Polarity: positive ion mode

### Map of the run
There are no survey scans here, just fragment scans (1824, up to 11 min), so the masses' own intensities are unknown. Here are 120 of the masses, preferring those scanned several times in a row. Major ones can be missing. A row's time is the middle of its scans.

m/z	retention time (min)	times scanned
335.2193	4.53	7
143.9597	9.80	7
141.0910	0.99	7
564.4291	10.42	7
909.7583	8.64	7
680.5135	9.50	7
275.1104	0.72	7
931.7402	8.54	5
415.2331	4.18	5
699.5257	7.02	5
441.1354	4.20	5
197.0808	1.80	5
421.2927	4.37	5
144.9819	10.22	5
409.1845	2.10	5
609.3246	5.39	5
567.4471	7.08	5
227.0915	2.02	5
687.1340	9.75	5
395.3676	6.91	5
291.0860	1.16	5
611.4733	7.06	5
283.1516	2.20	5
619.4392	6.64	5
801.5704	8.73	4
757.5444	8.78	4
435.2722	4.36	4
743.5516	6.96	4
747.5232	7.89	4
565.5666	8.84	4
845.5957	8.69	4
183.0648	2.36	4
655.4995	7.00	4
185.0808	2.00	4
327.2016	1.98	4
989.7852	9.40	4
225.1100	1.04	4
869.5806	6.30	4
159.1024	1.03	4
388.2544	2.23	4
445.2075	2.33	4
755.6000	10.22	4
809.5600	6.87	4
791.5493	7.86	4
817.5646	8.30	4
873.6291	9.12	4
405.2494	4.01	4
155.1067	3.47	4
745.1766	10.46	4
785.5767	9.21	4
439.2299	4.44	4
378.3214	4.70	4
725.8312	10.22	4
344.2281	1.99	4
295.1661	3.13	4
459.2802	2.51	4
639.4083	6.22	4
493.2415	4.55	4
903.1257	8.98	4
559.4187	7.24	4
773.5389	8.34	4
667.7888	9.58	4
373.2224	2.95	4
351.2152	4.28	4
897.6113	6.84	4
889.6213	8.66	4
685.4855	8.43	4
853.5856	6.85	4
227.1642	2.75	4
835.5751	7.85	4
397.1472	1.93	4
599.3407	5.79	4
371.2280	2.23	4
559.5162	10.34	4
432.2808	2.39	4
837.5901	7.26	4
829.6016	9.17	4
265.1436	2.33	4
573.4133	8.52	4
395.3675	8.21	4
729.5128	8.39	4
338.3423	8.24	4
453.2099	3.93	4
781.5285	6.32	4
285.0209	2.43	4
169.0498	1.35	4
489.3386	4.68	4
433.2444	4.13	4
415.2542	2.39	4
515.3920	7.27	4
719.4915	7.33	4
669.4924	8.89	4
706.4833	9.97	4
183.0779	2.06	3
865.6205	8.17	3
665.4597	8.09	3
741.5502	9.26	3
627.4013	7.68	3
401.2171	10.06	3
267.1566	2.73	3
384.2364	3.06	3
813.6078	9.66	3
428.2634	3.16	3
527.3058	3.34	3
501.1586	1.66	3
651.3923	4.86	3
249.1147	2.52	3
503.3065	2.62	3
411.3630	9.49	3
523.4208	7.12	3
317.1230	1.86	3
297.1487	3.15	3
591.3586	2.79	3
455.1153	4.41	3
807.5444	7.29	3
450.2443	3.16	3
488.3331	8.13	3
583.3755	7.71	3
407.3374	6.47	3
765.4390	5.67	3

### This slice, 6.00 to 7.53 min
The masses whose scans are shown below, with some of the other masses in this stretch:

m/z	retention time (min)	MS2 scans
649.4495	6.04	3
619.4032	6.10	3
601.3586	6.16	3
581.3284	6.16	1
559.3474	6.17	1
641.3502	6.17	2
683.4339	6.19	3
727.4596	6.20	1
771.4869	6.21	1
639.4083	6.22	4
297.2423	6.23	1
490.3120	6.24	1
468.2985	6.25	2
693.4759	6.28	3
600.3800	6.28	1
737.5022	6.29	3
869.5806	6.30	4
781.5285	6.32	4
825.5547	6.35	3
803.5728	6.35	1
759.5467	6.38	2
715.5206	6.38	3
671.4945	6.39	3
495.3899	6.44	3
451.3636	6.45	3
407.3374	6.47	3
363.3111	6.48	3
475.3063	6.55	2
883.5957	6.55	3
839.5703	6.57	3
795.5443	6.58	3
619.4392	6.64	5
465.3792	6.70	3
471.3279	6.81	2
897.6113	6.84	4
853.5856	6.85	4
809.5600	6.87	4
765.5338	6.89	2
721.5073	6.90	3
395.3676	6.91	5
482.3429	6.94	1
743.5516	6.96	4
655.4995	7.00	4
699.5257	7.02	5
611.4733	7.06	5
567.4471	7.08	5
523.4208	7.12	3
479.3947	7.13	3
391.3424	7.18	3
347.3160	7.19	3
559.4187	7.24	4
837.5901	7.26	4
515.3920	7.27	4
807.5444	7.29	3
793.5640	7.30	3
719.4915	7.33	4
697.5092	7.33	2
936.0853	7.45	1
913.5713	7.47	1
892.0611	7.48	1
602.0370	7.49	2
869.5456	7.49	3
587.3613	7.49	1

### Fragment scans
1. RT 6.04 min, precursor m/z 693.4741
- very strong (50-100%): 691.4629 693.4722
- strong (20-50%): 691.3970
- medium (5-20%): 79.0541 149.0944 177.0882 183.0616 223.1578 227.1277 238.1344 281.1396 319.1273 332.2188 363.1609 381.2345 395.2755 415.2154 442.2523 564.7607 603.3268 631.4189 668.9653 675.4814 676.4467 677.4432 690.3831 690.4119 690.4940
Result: Mass differences fit NH3 to 676.4467. By mass alone: 79.0541 C6H7+.

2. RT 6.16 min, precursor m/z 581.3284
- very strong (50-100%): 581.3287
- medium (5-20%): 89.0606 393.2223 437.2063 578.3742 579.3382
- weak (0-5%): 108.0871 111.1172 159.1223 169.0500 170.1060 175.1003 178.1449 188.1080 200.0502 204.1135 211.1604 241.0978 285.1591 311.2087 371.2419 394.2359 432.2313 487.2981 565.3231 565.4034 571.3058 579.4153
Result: The ion is C29H50NaO10+. This scan alone may not settle the call.

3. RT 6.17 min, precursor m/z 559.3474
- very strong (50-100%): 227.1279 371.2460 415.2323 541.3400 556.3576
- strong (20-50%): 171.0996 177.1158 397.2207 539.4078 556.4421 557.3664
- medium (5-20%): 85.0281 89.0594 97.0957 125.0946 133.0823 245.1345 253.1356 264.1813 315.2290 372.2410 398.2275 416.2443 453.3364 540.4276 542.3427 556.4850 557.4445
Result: Ion formula probably C29H51O10+. This scan alone may not settle the call.

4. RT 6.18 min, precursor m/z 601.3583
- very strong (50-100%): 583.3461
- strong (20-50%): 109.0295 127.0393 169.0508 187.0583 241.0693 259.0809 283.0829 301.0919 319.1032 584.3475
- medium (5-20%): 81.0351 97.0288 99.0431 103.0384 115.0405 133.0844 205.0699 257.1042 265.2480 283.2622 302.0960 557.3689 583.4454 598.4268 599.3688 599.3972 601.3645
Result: Mass differences fit CO2 to 557.3689. By mass alone: 127.0393 C6H7O3+, 103.0384 C4H7O3+, 97.0288 C5H5O2+.

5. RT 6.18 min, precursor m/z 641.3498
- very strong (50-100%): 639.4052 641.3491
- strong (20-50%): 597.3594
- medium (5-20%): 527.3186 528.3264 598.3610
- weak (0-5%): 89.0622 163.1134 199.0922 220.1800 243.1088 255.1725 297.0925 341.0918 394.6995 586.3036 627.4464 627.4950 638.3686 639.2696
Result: The ion is C31H54NaO12+. This scan alone may not settle the call.

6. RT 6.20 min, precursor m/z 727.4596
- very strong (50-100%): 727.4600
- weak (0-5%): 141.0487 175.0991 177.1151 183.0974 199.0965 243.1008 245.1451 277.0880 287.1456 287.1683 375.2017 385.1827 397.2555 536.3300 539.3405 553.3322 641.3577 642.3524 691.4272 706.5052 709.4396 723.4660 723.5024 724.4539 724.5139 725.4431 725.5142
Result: Ion formula probably C39H67O12+. This scan alone may not settle the call.

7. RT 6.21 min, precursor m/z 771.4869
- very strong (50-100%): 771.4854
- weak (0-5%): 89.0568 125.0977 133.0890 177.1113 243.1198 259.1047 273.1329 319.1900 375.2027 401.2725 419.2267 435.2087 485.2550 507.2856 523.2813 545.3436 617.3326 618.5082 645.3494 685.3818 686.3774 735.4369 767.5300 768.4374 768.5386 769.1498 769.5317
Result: Ion formula probably C41H71O13+. This scan alone may not settle the call.

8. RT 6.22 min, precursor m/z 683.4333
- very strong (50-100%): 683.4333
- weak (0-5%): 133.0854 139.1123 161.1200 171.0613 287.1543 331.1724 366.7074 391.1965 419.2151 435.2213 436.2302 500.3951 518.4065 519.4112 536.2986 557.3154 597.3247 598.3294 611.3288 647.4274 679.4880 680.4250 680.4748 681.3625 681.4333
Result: Ion formula probably C37H63O11+. This scan alone may not settle the call.

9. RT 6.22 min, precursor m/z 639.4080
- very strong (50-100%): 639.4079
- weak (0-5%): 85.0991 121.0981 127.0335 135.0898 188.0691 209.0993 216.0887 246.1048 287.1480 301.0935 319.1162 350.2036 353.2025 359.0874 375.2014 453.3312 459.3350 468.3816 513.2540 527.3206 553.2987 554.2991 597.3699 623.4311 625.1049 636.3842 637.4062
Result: Ion formula probably C33H60NaO10+. This scan alone may not settle the call.

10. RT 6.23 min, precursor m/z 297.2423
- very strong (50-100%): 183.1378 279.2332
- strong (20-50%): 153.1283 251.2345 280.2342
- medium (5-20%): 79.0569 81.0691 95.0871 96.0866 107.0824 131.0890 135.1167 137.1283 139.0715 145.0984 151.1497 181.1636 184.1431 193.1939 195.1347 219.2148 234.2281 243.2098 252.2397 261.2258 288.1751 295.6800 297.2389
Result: Likely formula C18H32O3 ([M+H]+, ion C18H33O3+). Confidence 0.81.
Peak formulas, by exact mass:
  279.2332: C18H31O2+
  243.2098: C18H27+
  183.1378: C11H19O2+
  153.1283: C10H17O+
  135.1167: C10H15+
  81.0691: C6H9+

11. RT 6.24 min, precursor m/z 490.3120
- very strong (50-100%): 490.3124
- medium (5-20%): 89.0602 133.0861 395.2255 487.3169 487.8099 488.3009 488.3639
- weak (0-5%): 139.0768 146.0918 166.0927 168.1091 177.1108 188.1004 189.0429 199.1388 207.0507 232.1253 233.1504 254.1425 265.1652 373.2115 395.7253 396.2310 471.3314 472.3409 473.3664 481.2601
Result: By mass alone: 146.0918 C5H12N3O2+, 133.0861 C6H13O3+, 89.0602 C4H9O2+. Often a marker: 133.0861 (polyethylene glycol unit), 89.0602 (polyethylene glycol unit); isomers are possible.

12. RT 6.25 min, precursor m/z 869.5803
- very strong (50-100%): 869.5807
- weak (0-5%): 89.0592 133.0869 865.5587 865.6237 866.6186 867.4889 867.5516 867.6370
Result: Ion formula probably C42H86NaO16+. This ion alone may not settle the call.

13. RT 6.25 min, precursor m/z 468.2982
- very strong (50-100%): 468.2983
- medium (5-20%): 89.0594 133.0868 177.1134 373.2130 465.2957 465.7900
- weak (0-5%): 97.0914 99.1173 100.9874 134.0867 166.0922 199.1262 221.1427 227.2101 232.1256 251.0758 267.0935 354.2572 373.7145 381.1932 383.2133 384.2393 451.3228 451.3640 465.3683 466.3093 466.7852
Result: By mass alone: 133.0868 C6H13O3+, 99.1173 C7H15+, 89.0594 C4H9O2+. Often a marker: 133.0868 (polyethylene glycol unit), 89.0594 (polyethylene glycol unit); isomers are possible.

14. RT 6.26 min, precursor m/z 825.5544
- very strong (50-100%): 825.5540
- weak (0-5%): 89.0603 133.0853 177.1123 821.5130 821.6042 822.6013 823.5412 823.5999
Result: Ion formula probably C40H82NaO15+. This ion alone may not settle the call.

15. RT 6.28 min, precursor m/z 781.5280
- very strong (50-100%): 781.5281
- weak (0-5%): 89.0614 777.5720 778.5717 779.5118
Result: Ion formula probably C38H78NaO14+. This ion alone may not settle the call.

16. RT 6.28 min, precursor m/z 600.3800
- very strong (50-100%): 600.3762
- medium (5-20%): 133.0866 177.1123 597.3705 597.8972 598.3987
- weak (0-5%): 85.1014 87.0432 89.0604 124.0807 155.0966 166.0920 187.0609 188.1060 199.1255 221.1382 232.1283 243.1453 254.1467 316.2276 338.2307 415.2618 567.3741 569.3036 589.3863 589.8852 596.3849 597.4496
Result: By mass alone: 133.0866 C6H13O3+, 89.0604 C4H9O2+, 85.1014 C6H13+. Often a marker: 133.0866 (polyethylene glycol unit), 89.0604 (polyethylene glycol unit); isomers are possible.

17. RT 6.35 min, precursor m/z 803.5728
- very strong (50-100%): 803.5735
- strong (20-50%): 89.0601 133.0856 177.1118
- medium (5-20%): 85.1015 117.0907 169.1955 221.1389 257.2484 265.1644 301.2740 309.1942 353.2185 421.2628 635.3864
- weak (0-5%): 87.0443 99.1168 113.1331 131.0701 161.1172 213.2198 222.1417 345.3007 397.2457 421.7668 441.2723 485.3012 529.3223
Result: [M+H]+ of C40H82O15; a weak lead is CCCCCCCCCCCCOCCOCCOCCOCCOCCOCCOCCOCCOCCOCCOCCOCCOCCOCCO or something close to it. Confidence 0.51.
Chance of each structure for C40H82O15 [M+H]+:
  CCCCCCCCCCCCOCCOCCOCCOCCOCCOCCOCCOCCOCCOCCOCCOCCOCCOCCO: 0.38
  none of these: 0.62
Peak formulas, by exact mass:
  803.5735: precursor
  635.3864: C28H59O15+
  529.3223: C24H49O12+
  353.2185: C16H33O8+
  345.3007: C20H41O4+
  301.2740: C18H37O3+
  265.1644: C12H25O6+
  257.2484: C16H33O2+
  221.1389: C10H21O5+
  177.1118: C8H17O4+
  169.1955: C12H25+
  161.1172: C8H17O3+
  133.0856: C6H13O3+
  131.0701: C6H11O3+
  117.0907: C6H13O2+
  113.1331: C8H17+
  99.1168: C7H15+
  89.0601: C4H9O2+
  87.0443: C4H7O2+
  85.1015: C6H13+

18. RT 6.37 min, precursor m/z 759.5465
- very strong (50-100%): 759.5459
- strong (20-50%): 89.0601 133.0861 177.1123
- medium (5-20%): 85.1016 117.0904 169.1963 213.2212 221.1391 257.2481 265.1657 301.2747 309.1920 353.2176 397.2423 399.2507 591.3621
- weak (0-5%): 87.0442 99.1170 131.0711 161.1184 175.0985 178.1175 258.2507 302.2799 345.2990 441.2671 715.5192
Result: [M+H]+ of C38H78O14; a weak lead is CCCCCCCCCCCCOCCOCCOCCOCCOCCOCCOCCOCCOCCOCCOCCOCCOCCO or something close to it. Confidence 0.51. Class: Organooxygen compounds.
Chance of each structure for C38H78O14 [M+H]+:
  CCCCCCCCCCCCOCCOCCOCCOCCOCCOCCOCCOCCOCCOCCOCCOCCOCCO: 0.38
  none of these: 0.62
Peak formulas, by exact mass:
  759.5459: precursor
  715.5192: C36H75O13+
  397.2423: C18H37O9+
  353.2176: C16H33O8+
  345.2990: C20H41O4+
  309.1920: C14H29O7+
  301.2747: C18H37O3+
  265.1657: C12H25O6+
  257.2481: C16H33O2+
  221.1391: C10H21O5+
  213.2212: C14H29O+
  177.1123: C8H17O4+
  133.0861: C6H13O3+
  131.0711: C6H11O3+
  117.0904: C6H13O2+
  99.1170: C7H15+
  89.0601: C4H9O2+
  87.0442: C4H7O2+
  85.1016: C6H13+

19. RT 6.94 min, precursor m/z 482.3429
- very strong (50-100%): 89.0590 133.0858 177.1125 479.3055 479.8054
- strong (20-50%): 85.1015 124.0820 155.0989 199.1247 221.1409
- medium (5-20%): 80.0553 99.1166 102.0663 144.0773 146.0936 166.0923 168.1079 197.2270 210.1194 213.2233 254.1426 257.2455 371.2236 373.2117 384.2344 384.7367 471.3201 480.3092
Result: By mass alone: 133.0858 C6H13O3+, 102.0663 C3H8N3O+, 99.1166 C7H15+, 89.0590 C4H9O2+, 85.1015 C6H13+. Often a marker: 133.0858 (polyethylene glycol unit), 89.0590 (polyethylene glycol unit); isomers are possible.

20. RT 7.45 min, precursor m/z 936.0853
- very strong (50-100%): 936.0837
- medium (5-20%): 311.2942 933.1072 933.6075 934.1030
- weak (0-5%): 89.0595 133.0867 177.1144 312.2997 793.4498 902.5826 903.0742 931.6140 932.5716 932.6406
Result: By mass alone: 133.0867 C6H13O3+, 89.0595 C4H9O2+.

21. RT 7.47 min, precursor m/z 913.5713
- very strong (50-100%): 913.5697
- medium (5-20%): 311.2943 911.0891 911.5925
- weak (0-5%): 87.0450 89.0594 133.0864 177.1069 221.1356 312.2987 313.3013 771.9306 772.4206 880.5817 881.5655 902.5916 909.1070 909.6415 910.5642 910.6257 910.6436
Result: By mass alone: 133.0864 C6H13O3+, 89.0594 C4H9O2+.

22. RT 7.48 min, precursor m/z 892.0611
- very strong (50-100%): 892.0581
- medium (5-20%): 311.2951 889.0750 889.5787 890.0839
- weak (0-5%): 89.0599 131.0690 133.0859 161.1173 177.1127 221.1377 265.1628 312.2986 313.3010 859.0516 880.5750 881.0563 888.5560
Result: By mass alone: 133.0859 C6H13O3+, 89.0599 C4H9O2+.

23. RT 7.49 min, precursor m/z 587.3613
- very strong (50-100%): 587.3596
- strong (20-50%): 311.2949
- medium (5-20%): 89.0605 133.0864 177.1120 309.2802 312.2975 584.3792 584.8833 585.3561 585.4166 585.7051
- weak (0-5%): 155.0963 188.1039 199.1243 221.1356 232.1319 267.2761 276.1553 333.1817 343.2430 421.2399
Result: By mass alone: 133.0864 C6H13O3+, 89.0605 C4H9O2+. Often a marker: 133.0864 (polyethylene glycol unit), 89.0605 (polyethylene glycol unit); isomers are possible.

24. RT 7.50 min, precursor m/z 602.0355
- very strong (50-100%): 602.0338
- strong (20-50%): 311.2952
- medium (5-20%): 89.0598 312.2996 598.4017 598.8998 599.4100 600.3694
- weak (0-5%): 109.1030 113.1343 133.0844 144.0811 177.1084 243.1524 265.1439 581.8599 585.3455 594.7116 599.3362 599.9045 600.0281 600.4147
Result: By mass alone: 144.0811 C10H10N+, 89.0598 C4H9O2+.

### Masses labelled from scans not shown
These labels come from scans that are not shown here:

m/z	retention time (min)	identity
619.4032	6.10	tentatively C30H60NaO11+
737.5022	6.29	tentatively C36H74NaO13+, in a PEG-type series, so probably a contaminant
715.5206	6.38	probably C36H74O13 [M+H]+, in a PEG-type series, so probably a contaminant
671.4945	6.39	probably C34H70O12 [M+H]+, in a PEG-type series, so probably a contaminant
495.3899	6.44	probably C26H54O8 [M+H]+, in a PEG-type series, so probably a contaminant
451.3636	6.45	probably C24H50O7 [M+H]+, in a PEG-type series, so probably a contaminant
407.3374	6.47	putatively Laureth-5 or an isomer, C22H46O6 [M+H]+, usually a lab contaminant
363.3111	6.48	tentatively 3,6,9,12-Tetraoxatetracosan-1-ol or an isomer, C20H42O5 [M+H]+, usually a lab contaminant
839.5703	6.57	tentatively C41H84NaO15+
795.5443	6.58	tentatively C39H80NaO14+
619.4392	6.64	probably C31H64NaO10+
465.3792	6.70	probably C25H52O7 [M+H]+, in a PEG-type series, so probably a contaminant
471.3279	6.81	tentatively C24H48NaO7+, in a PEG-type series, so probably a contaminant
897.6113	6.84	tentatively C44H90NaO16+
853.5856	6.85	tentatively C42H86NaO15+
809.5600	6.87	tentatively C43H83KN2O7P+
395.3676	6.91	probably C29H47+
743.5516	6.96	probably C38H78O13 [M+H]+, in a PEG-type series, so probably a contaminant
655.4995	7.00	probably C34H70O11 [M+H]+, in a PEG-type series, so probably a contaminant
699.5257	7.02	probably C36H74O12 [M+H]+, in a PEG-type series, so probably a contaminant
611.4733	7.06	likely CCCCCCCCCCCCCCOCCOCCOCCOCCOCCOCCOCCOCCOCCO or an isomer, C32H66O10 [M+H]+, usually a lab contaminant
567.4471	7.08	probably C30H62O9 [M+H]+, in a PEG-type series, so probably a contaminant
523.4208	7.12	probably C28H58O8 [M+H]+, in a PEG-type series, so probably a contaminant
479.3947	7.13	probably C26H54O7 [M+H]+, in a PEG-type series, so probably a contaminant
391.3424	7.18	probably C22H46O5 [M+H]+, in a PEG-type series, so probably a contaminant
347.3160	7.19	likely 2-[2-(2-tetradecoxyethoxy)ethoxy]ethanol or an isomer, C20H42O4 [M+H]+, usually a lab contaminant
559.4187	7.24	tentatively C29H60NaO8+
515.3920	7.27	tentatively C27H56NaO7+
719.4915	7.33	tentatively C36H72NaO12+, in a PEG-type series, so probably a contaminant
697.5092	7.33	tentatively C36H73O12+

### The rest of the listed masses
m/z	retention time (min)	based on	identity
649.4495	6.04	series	likely a PEG-type polymer or detergent, in a series with steps of C2H4O
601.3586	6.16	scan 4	unknown
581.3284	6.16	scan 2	probably C29H50NaO10+
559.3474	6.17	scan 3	tentatively C29H51O10+
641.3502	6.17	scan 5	probably C31H54NaO12+
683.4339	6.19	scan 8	tentatively C37H63O11+, in a PEG-type series, so probably a contaminant
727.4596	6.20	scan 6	tentatively C39H67O12+, in a PEG-type series, so probably a contaminant
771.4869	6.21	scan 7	tentatively C41H71O13+, in a PEG-type series, so probably a contaminant
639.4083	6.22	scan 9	tentatively C33H60NaO10+, in a PEG-type series, so probably a contaminant
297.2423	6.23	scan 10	probably C18H32O3 [M+H]+
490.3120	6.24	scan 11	unknown
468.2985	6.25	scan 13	unknown
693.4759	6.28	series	likely a PEG-type polymer or detergent, in a series with steps of C2H4O
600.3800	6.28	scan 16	unknown
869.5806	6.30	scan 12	tentatively C42H86NaO16+, in a PEG-type series, so probably a contaminant
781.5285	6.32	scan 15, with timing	probably [M+Na]+ of the molecule that gives 759.5467 (C38H78O14), usually a lab contaminant
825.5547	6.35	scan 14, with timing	probably [M+Na]+ of the molecule that gives 803.5728 (C40H82O15), usually a lab contaminant
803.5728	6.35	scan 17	tentatively CCCCCCCCCCCCOCCOCCOCCOCCOCCOCCOCCOCCOCCOCCOCCOCCOCCOCCO or an isomer, C40H82O15 [M+H]+, usually a lab contaminant
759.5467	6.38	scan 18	tentatively CCCCCCCCCCCCOCCOCCOCCOCCOCCOCCOCCOCCOCCOCCOCCOCCOCCO or an isomer, C38H78O14 [M+H]+, usually a lab contaminant
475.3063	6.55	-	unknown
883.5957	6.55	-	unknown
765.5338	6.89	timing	probably [M+Na]+ of the molecule that gives 743.5516 (C38H78O13), in a PEG-type series, so probably a contaminant
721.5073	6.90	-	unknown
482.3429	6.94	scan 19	unknown
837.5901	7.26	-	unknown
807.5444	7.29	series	likely a PEG-type polymer or detergent, in a series with steps of C2H4O
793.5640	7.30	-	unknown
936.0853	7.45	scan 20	unknown
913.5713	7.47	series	likely a PEG-type polymer or detergent, in a series with steps of C2H4O
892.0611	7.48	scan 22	unknown
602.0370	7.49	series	likely a PEG-type polymer or detergent, in a series with steps of C2H4O
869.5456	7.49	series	likely a PEG-type polymer or detergent, in a series with steps of C2H4O
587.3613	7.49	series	likely a PEG-type polymer or detergent, in a series with steps of C2H4O

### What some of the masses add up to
- At 6.35 min, 2 masses probably come from one molecule, tentatively CCCCCCCCCCCCOCCOCCOCCOCCOCCOCCOCCOCCOCCOCCOCCOCCOCCOCCO or an isomer (C40H82O15), usually a lab contaminant: 803.5728 [M+H]+ and 825.5547 [M+Na]+.
- At 6.38 min, 2 masses probably come from one molecule, tentatively CCCCCCCCCCCCOCCOCCOCCOCCOCCOCCOCCOCCOCCOCCOCCOCCOCCO or an isomer (C38H78O14), usually a lab contaminant: 759.5467 [M+H]+ and 781.5285 [M+Na]+.
- At 6.96 min, 2 masses probably come from one molecule, C38H78O13, in a PEG-type series, so probably a contaminant: 743.5516 [M+H]+ and 765.5338 [M+Na]+.